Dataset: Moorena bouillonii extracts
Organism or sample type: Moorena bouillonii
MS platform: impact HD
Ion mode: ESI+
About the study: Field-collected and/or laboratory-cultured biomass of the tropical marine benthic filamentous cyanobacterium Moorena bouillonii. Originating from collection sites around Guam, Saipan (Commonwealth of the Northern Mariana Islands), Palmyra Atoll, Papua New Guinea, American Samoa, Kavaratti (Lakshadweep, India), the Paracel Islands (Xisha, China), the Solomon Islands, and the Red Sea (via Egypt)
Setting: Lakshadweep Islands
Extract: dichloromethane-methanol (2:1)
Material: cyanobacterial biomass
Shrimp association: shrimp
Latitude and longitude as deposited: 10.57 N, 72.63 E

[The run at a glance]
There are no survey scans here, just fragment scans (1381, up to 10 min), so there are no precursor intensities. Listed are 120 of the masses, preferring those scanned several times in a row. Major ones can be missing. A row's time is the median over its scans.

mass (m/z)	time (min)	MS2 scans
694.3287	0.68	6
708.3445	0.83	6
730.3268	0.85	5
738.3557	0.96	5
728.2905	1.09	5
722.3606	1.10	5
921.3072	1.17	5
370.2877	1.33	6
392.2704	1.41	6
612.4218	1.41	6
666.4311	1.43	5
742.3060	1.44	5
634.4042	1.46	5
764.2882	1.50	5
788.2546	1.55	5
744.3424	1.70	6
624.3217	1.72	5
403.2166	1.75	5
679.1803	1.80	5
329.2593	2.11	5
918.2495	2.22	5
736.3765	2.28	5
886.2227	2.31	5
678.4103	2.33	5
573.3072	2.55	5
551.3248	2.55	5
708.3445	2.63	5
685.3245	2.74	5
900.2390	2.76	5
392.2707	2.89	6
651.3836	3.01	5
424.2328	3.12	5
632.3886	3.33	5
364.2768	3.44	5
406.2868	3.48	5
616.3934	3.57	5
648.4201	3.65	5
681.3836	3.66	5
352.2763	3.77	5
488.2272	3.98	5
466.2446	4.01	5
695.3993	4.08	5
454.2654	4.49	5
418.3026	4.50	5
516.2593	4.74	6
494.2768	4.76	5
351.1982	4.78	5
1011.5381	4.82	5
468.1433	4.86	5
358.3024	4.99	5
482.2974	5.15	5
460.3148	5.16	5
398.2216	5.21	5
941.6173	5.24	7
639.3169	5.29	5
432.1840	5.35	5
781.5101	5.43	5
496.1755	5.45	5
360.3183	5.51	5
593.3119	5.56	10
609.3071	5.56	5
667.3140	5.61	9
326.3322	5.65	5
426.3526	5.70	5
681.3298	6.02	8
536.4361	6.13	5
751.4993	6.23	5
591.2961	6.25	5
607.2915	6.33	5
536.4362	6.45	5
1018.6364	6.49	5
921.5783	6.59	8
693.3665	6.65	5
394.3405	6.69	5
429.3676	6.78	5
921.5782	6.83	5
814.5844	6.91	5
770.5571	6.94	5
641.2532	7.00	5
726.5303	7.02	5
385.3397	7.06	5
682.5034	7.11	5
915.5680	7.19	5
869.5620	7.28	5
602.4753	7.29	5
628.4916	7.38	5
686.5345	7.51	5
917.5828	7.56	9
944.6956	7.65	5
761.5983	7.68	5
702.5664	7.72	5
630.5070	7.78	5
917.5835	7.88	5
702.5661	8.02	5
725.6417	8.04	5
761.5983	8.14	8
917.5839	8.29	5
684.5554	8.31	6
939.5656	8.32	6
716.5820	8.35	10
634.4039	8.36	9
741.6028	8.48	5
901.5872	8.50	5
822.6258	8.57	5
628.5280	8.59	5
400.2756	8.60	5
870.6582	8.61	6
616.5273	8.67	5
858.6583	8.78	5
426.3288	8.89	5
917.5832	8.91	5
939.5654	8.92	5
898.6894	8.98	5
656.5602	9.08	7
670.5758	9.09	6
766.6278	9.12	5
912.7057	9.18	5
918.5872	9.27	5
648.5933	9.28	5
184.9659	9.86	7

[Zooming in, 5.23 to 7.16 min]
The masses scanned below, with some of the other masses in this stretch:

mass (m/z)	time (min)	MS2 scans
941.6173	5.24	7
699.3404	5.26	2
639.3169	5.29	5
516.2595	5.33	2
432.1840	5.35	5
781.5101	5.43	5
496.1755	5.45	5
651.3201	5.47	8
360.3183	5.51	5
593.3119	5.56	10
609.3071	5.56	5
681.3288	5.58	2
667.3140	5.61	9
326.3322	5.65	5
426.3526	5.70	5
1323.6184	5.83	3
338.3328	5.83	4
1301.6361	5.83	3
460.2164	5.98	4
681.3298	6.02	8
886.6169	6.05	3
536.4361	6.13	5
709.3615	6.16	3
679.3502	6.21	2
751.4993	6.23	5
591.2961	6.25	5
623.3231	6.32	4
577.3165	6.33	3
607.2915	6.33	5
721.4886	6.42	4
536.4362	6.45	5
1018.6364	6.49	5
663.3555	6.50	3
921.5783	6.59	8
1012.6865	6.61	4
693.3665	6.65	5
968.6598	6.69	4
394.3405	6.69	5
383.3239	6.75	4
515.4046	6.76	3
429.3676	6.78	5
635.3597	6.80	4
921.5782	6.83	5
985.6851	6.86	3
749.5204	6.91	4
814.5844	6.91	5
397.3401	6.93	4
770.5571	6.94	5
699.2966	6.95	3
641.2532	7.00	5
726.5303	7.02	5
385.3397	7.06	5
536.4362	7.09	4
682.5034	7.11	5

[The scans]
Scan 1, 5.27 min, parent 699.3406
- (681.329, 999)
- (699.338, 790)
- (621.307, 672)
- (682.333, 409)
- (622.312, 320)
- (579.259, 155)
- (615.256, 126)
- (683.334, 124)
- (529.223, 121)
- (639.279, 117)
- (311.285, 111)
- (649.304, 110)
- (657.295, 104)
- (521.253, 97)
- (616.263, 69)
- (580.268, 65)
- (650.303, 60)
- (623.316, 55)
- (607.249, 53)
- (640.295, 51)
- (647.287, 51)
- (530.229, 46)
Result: Likely formula C39H46N4O8 ([M+H]+, ion C39H47N4O8+). (p = 0.70).
Peaks: m/z 529.223 C32H33O7+ | m/z 530.229 C30H32N3O6+ | m/z 579.259 C34H35N4O5+ | m/z 580.268 C36H38NO6+ | m/z 615.256 C34H37N3O8+• | m/z 616.263 C34H38N3O8+ | m/z 621.307 C37H41N4O5+ | m/z 639.279 C36H39N4O7+ | m/z 647.287 C38H39N4O6+ | m/z 649.304 C38H41N4O6+ | m/z 681.329 C39H45N4O7+ | m/z 699.338 precursor

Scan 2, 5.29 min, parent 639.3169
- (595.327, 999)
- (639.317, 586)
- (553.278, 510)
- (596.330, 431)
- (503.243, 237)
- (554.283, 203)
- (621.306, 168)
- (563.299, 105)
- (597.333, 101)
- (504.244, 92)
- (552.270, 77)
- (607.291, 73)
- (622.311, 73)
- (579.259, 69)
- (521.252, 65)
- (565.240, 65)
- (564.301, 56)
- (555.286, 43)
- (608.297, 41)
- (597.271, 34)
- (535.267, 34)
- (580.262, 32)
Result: Composition C37H43N4O6+; not identified further. (p = 0.94). Class: Tetrapyrroles and derivatives. A better scan would help confirm this.
Peaks: m/z 579.259 C34H35N4O5+ | m/z 595.327 C36H43N4O4+ | m/z 607.291 C36H39N4O5+ | m/z 621.306 C37H41N4O5+ | m/z 639.317 precursor

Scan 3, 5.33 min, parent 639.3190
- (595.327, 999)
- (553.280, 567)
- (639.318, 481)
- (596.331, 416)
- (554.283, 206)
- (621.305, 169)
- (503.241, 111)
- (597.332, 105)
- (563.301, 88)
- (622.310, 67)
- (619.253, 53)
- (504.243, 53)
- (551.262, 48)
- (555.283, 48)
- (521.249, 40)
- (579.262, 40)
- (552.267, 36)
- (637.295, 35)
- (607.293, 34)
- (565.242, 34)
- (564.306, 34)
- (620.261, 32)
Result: Likely formula C37H42N4O6 ([M+H]+, ion C37H43N4O6+). (p = 0.73).
Peaks: m/z 553.280 C33H37N4O4+ | m/z 563.301 C35H39N4O3+ | m/z 595.327 C36H43N4O4+ | m/z 621.305 C37H41N4O5+ | m/z 639.318 precursor

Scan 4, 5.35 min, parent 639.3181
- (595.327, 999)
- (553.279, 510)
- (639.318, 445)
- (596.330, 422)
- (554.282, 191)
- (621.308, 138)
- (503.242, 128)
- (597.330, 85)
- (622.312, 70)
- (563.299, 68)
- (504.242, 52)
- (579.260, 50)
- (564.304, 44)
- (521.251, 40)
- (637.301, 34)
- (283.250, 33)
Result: Likely formula C37H42N4O6 ([M+H]+, ion C37H43N4O6+). (p = 0.73).
Peaks: m/z 503.242 C31H35O6+ | m/z 553.279 C33H37N4O4+ | m/z 579.260 C34H35N4O5+ | m/z 595.327 C36H43N4O4+ | m/z 621.308 C37H41N4O5+ | m/z 639.318 precursor

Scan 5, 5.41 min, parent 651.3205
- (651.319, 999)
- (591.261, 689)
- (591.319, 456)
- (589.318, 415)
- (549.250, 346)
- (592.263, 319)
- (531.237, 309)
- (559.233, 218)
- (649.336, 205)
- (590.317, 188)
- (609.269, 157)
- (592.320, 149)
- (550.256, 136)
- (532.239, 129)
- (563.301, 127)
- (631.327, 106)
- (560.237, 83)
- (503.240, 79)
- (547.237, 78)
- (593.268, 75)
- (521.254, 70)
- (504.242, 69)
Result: Likely formula C38H42N4O6 ([M+H]+, ion C38H43N4O6+). A better scan would help confirm this. (p = 0.71).
Peaks: m/z 503.240 C29H33N3O5+• | m/z 504.242 C36H30N3+ | m/z 521.254 C32H33N4O3+ | m/z 531.237 C33H31N4O3+ | m/z 547.237 C35H33NO5+• | m/z 549.250 C33H33N4O4+ | m/z 550.256 C33H34N4O4+• | m/z 559.233 C36H33NO5+• | m/z 563.301 C35H39N4O3+ | m/z 589.318 C37H41N4O3+ | m/z 591.261 C35H35N4O5+ | m/z 609.269 C35H37N4O6+ | m/z 651.319 precursor

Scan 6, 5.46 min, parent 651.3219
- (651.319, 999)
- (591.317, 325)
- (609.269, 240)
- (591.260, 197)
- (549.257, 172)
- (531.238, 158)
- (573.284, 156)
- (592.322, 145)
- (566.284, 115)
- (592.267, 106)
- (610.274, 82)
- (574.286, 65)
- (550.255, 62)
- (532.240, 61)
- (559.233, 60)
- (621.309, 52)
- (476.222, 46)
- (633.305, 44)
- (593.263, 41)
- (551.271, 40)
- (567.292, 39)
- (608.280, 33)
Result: Tentative composition C38H43N4O6+. A better scan would help confirm this.

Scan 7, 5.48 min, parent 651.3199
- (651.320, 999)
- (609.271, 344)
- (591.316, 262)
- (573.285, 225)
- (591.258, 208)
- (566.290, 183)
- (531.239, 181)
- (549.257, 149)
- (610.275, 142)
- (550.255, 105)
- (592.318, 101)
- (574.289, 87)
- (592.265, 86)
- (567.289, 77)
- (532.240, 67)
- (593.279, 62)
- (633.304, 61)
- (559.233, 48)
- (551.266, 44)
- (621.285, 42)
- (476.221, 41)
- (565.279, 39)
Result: Tentative composition C38H43N4O6+. A better scan would help confirm this. (p = 0.83).
Peaks: m/z 531.239 C33H31N4O3+ | m/z 551.266 C33H35N4O4+ | m/z 565.279 C34H37N4O4+ | m/z 566.290 C36H40NO5+ | m/z 573.285 C36H37N4O3+ | m/z 591.258 C35H35N4O5+ | m/z 593.279 C37H39NO6+• | m/z 609.271 C35H37N4O6+ | m/z 621.285 C37H39N3O6+• | m/z 651.320 precursor

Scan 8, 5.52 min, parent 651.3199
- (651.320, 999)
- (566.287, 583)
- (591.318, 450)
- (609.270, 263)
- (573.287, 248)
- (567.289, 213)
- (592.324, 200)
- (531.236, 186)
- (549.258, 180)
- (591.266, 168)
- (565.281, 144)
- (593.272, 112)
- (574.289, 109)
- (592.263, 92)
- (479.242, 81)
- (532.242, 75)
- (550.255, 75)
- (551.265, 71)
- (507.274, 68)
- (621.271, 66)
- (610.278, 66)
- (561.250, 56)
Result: Tentative composition C38H43N4O6+. A better scan would help confirm this.

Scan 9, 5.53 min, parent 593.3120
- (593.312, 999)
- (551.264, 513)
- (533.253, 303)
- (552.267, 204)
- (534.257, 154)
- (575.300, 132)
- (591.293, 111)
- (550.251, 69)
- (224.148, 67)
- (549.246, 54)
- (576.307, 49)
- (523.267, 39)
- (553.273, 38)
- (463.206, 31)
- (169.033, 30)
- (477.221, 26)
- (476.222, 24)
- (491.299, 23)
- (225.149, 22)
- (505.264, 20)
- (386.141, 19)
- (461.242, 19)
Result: Mass differences fit H2O to 575.300, C3H6 to 551.264. Formula: undetermined. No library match.

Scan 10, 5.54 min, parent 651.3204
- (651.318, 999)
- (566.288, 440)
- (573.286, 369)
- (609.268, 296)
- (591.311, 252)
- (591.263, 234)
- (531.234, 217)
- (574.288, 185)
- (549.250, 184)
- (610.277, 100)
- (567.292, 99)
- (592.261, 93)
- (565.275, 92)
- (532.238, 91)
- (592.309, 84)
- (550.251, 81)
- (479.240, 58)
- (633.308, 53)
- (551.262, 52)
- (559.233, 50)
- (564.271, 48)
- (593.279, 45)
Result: Tentative composition C38H43N4O6+. A better scan would help confirm this. (p = 0.78).
Peaks: m/z 479.240 C27H33N3O5+• | m/z 549.250 C33H33N4O4+ | m/z 566.288 C34H38N4O4+• | m/z 573.286 C36H37N4O3+ | m/z 591.263 C37H37NO6+• | m/z 591.311 C37H41N3O4+• | m/z 593.279 C37H39NO6+• | m/z 609.268 C35H37N4O6+ | m/z 610.277 C35H38N4O6+• | m/z 633.308 C38H41N4O5+ | m/z 651.318 precursor

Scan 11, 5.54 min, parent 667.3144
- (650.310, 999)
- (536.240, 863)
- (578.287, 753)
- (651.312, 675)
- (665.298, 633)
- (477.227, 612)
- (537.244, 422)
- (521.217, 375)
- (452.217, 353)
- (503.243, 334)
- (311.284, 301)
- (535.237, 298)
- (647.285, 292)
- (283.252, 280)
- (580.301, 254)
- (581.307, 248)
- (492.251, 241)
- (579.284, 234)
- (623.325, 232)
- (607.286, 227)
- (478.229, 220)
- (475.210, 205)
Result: Tentative composition C38H43N4O7+. (p = 0.56).
Peaks: m/z 452.217 C25H30N3O5+ | m/z 477.227 C29H33O6+ | m/z 521.217 C31H29N4O4+ | m/z 535.237 C37H31N2O2+ | m/z 536.240 C29H34N3O7+ | m/z 578.287 C32H40N3O7+ | m/z 579.284 C36H39N2O5+ | m/z 650.310 C38H42N4O6+•

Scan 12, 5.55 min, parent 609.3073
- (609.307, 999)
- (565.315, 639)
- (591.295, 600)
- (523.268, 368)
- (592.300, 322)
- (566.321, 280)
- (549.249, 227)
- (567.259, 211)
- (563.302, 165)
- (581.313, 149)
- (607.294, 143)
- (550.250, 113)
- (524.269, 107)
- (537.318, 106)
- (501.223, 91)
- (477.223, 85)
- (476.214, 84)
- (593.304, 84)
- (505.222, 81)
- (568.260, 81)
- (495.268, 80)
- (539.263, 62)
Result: Mass differences fit H2O to 591.295, C3H6 to 567.259, CH2O2 to 563.302. Formula: undetermined. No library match.

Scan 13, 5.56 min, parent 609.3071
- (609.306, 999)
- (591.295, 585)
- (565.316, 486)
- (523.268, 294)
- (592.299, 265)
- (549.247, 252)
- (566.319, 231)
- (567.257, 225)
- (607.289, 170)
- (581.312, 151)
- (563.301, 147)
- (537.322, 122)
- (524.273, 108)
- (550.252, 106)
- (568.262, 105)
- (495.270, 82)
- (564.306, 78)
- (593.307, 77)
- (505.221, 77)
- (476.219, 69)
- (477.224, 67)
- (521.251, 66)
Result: Mass differences fit H2O to 591.295, CO to 581.312, CO2 to 565.316, CH2O2 to 563.301. Formula: undetermined. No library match.

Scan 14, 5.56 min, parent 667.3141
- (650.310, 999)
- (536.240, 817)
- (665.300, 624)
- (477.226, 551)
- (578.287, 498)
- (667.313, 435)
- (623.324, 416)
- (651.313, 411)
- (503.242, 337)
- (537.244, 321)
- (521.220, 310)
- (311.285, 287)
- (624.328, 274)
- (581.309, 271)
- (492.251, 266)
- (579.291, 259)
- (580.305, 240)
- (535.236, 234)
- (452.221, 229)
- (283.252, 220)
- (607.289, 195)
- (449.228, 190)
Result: Tentative composition C38H43N4O7+. (p = 0.56).
Peaks: m/z 503.242 C31H35O6+ | m/z 536.240 C29H34N3O7+ | m/z 578.287 C32H40N3O7+ | m/z 580.305 C37H42NO5+ | m/z 607.289 C36H39N4O5+ | m/z 623.324 C37H43N4O5+ | m/z 650.310 C38H42N4O6+• | m/z 667.313 precursor

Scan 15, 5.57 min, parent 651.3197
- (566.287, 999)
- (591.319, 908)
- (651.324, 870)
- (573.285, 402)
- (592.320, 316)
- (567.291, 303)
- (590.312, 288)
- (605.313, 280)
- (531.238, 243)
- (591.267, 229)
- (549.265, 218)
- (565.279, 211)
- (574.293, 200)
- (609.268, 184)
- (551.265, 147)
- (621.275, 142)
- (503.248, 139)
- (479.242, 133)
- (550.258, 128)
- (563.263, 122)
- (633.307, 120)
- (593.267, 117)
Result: Level 4: C36H40FN8O3+.
Peaks: m/z 479.242 C28H29N7O+• | m/z 549.265 C34H34FN4O2+ | m/z 550.258 C31H32N7O3+ | m/z 551.265 C34H31N8+ | m/z 563.263 C32H33N7O3+• | m/z 565.279 C32H35N7O3+• | m/z 566.287 C32H36N7O3+ | m/z 593.267 C34H34FN6O3+ | m/z 605.313 C35H38FN8O+ | m/z 621.275 C34H34FN8O3+ | m/z 633.307 C36H38FN8O2+ | m/z 651.324 precursor

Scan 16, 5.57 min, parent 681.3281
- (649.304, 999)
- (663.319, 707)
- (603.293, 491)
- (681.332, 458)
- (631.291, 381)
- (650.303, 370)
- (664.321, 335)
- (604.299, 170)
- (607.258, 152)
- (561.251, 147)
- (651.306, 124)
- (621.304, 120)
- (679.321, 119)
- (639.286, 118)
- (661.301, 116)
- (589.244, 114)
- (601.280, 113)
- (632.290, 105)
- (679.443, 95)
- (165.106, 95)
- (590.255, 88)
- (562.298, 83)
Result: Likely formula C39H44N4O7 ([M+H]+, ion C39H45N4O7+). (p = 0.92). Class: Tetrapyrroles and derivatives.
Peaks: m/z 561.251 C34H33N4O4+ | m/z 589.244 C37H35NO6+• | m/z 590.255 C37H36NO6+ | m/z 601.280 C37H37N4O4+ | m/z 603.293 C34H41N3O7+• | m/z 607.258 C37H37NO7+• | m/z 631.291 C38H39N4O5+ | m/z 649.304 C38H41N4O6+ | m/z 663.319 C39H43N4O6+ | m/z 681.332 precursor

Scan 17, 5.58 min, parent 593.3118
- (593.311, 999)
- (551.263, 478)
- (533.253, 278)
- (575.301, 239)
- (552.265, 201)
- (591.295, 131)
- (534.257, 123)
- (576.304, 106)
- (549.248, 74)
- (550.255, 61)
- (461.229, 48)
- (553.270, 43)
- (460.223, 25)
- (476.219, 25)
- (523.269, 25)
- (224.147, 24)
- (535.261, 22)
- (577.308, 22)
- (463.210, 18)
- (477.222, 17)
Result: Mass differences fit H2O to 575.301, C3H6 to 551.263. Candidate ion formulas, none certain: C35H45O8+ 0.87. If C35H45O8+: assigned product ions: 575.301 C35H43O7+, 551.263 C32H39O8+, 549.248 C32H37O8+, 533.253 C32H37O7+, 523.269 C31H39O7+. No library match.

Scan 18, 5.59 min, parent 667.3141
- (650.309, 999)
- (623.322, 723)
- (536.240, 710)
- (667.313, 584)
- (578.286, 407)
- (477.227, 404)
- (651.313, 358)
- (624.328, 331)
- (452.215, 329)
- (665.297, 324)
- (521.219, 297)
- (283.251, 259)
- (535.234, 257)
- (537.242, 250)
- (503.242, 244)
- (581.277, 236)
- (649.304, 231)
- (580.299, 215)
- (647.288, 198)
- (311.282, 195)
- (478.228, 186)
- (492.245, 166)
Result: Tentative composition C38H43N4O7+. (p = 0.56).
Peaks: m/z 452.215 C34H28O+• | m/z 477.227 C29H33O6+ | m/z 503.242 C31H35O6+ | m/z 521.219 C31H29N4O4+ | m/z 535.234 C32H31N4O4+ | m/z 536.240 C29H34N3O7+ | m/z 578.286 C32H40N3O7+ | m/z 581.277 C34H37N4O5+ | m/z 623.322 C37H43N4O5+ | m/z 649.304 C38H41N4O6+ | m/z 650.309 C38H42N4O6+• | m/z 667.313 precursor

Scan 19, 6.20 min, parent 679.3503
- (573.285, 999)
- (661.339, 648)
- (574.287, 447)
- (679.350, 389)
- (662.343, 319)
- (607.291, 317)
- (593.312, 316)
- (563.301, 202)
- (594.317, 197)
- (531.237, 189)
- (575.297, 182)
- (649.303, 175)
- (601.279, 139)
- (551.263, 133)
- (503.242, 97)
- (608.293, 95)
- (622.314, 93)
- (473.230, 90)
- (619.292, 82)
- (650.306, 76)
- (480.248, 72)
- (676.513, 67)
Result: C41H48FN4O2S+ fits the precursor's mass; [M+H]+ of C41H47FN4O2S. Structure not assigned.
Peaks: m/z 531.237 C36H35O2S+ | m/z 551.263 C34H36FN4S+ | m/z 563.301 C38H42FNS+• | m/z 573.285 C39H40FNS+• | m/z 575.297 C39H43O2S+ | m/z 594.317 C37H44N3O2S+ | m/z 601.279 C38H38FN4S+ | m/z 607.291 C37H40FN4OS+ | m/z 622.314 C40H45FNO2S+ | m/z 649.303 C39H42FN4O2S+ | m/z 661.339 C41H46FN4OS+ | m/z 679.350 precursor

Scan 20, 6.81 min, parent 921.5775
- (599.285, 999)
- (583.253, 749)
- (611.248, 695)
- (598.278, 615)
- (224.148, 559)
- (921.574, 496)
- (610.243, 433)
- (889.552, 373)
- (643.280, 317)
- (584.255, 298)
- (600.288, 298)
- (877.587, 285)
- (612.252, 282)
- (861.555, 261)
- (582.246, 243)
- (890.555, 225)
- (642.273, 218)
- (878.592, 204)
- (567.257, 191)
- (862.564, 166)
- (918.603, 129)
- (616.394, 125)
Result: Mass differences fit CH4O to 889.552, CO2 to 877.587, C2H4O2 to 861.555. Formula: undetermined. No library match.

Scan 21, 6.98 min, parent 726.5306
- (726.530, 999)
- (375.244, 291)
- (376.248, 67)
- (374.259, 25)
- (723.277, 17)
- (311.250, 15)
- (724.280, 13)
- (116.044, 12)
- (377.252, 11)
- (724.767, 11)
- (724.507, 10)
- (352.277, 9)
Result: Candidate ion formulas, none certain: C37H77NO10P+ 0.32. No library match.

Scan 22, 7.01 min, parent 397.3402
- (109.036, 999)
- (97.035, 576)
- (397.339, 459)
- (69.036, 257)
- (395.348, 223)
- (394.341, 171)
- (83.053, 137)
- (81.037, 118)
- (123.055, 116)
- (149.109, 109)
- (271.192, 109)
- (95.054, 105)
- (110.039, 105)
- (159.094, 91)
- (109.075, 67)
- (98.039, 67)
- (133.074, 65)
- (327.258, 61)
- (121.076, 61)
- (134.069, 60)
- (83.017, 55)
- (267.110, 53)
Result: Low-mass fragments fit 123.055 C6H7N2O+, 121.076 C7H9N2+. Formula: undetermined. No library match.

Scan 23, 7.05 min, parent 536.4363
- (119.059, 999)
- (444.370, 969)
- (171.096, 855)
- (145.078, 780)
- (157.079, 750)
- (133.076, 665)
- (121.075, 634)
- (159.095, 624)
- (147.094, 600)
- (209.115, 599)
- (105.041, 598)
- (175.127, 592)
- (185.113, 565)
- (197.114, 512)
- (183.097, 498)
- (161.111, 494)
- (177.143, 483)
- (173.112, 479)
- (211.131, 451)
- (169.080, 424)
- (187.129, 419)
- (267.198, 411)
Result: Low-mass fragments fit 133.076 C8H9N2+. Formula: undetermined. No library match.

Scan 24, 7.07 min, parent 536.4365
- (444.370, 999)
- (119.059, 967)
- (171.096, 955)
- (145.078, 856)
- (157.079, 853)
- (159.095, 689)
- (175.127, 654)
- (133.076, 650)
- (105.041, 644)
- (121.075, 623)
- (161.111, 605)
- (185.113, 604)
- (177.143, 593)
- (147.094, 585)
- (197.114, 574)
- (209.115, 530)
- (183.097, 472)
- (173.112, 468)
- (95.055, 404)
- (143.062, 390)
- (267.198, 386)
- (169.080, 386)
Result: Low-mass fragments fit 133.076 C8H9N2+. Formula: undetermined. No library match.

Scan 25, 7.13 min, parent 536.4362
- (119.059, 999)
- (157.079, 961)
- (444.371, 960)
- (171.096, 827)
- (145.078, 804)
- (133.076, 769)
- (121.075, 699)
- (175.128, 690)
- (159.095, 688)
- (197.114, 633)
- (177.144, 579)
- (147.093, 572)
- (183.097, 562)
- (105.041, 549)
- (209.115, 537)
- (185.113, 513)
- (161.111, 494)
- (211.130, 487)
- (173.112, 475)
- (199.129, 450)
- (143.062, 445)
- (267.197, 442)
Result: Low-mass fragments fit 133.076 C8H9N2+. Formula: undetermined. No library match.

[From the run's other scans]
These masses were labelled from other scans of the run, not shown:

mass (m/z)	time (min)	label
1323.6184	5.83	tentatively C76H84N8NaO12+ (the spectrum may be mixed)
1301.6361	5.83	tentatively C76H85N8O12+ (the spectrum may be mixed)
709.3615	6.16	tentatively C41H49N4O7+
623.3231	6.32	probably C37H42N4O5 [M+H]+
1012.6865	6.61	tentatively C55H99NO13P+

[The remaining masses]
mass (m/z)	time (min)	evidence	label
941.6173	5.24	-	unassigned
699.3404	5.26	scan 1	probably C39H46N4O8 [M+H]+
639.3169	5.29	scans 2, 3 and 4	probably C37H42N4O6 [M+H]+
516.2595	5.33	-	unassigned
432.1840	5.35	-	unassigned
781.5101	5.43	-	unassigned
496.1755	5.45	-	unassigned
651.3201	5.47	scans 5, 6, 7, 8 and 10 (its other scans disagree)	probably C38H42N4O6 [M+H]+
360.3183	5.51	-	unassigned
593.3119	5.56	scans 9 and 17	unassigned
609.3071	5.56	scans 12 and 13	unassigned
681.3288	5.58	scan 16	probably C39H44N4O7 [M+H]+
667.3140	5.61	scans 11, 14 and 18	tentatively C38H43N4O7+
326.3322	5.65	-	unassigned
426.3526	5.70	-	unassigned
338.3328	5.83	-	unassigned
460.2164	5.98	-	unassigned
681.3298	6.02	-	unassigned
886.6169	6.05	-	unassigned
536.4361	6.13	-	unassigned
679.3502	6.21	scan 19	probably C41H47FN4O2S [M+H]+
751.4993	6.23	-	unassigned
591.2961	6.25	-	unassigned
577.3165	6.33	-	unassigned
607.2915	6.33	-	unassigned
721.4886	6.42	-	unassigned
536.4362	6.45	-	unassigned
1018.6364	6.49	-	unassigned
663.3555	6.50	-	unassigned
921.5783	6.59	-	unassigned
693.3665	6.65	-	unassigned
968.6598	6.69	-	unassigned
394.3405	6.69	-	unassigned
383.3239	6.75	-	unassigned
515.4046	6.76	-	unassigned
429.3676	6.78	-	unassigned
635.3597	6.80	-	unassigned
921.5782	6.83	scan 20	unassigned
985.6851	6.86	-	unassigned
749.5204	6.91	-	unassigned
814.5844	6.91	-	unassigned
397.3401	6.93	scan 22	unassigned
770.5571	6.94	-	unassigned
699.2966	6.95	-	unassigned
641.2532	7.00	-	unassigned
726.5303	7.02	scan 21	unassigned
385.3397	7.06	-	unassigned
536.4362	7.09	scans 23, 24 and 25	unassigned
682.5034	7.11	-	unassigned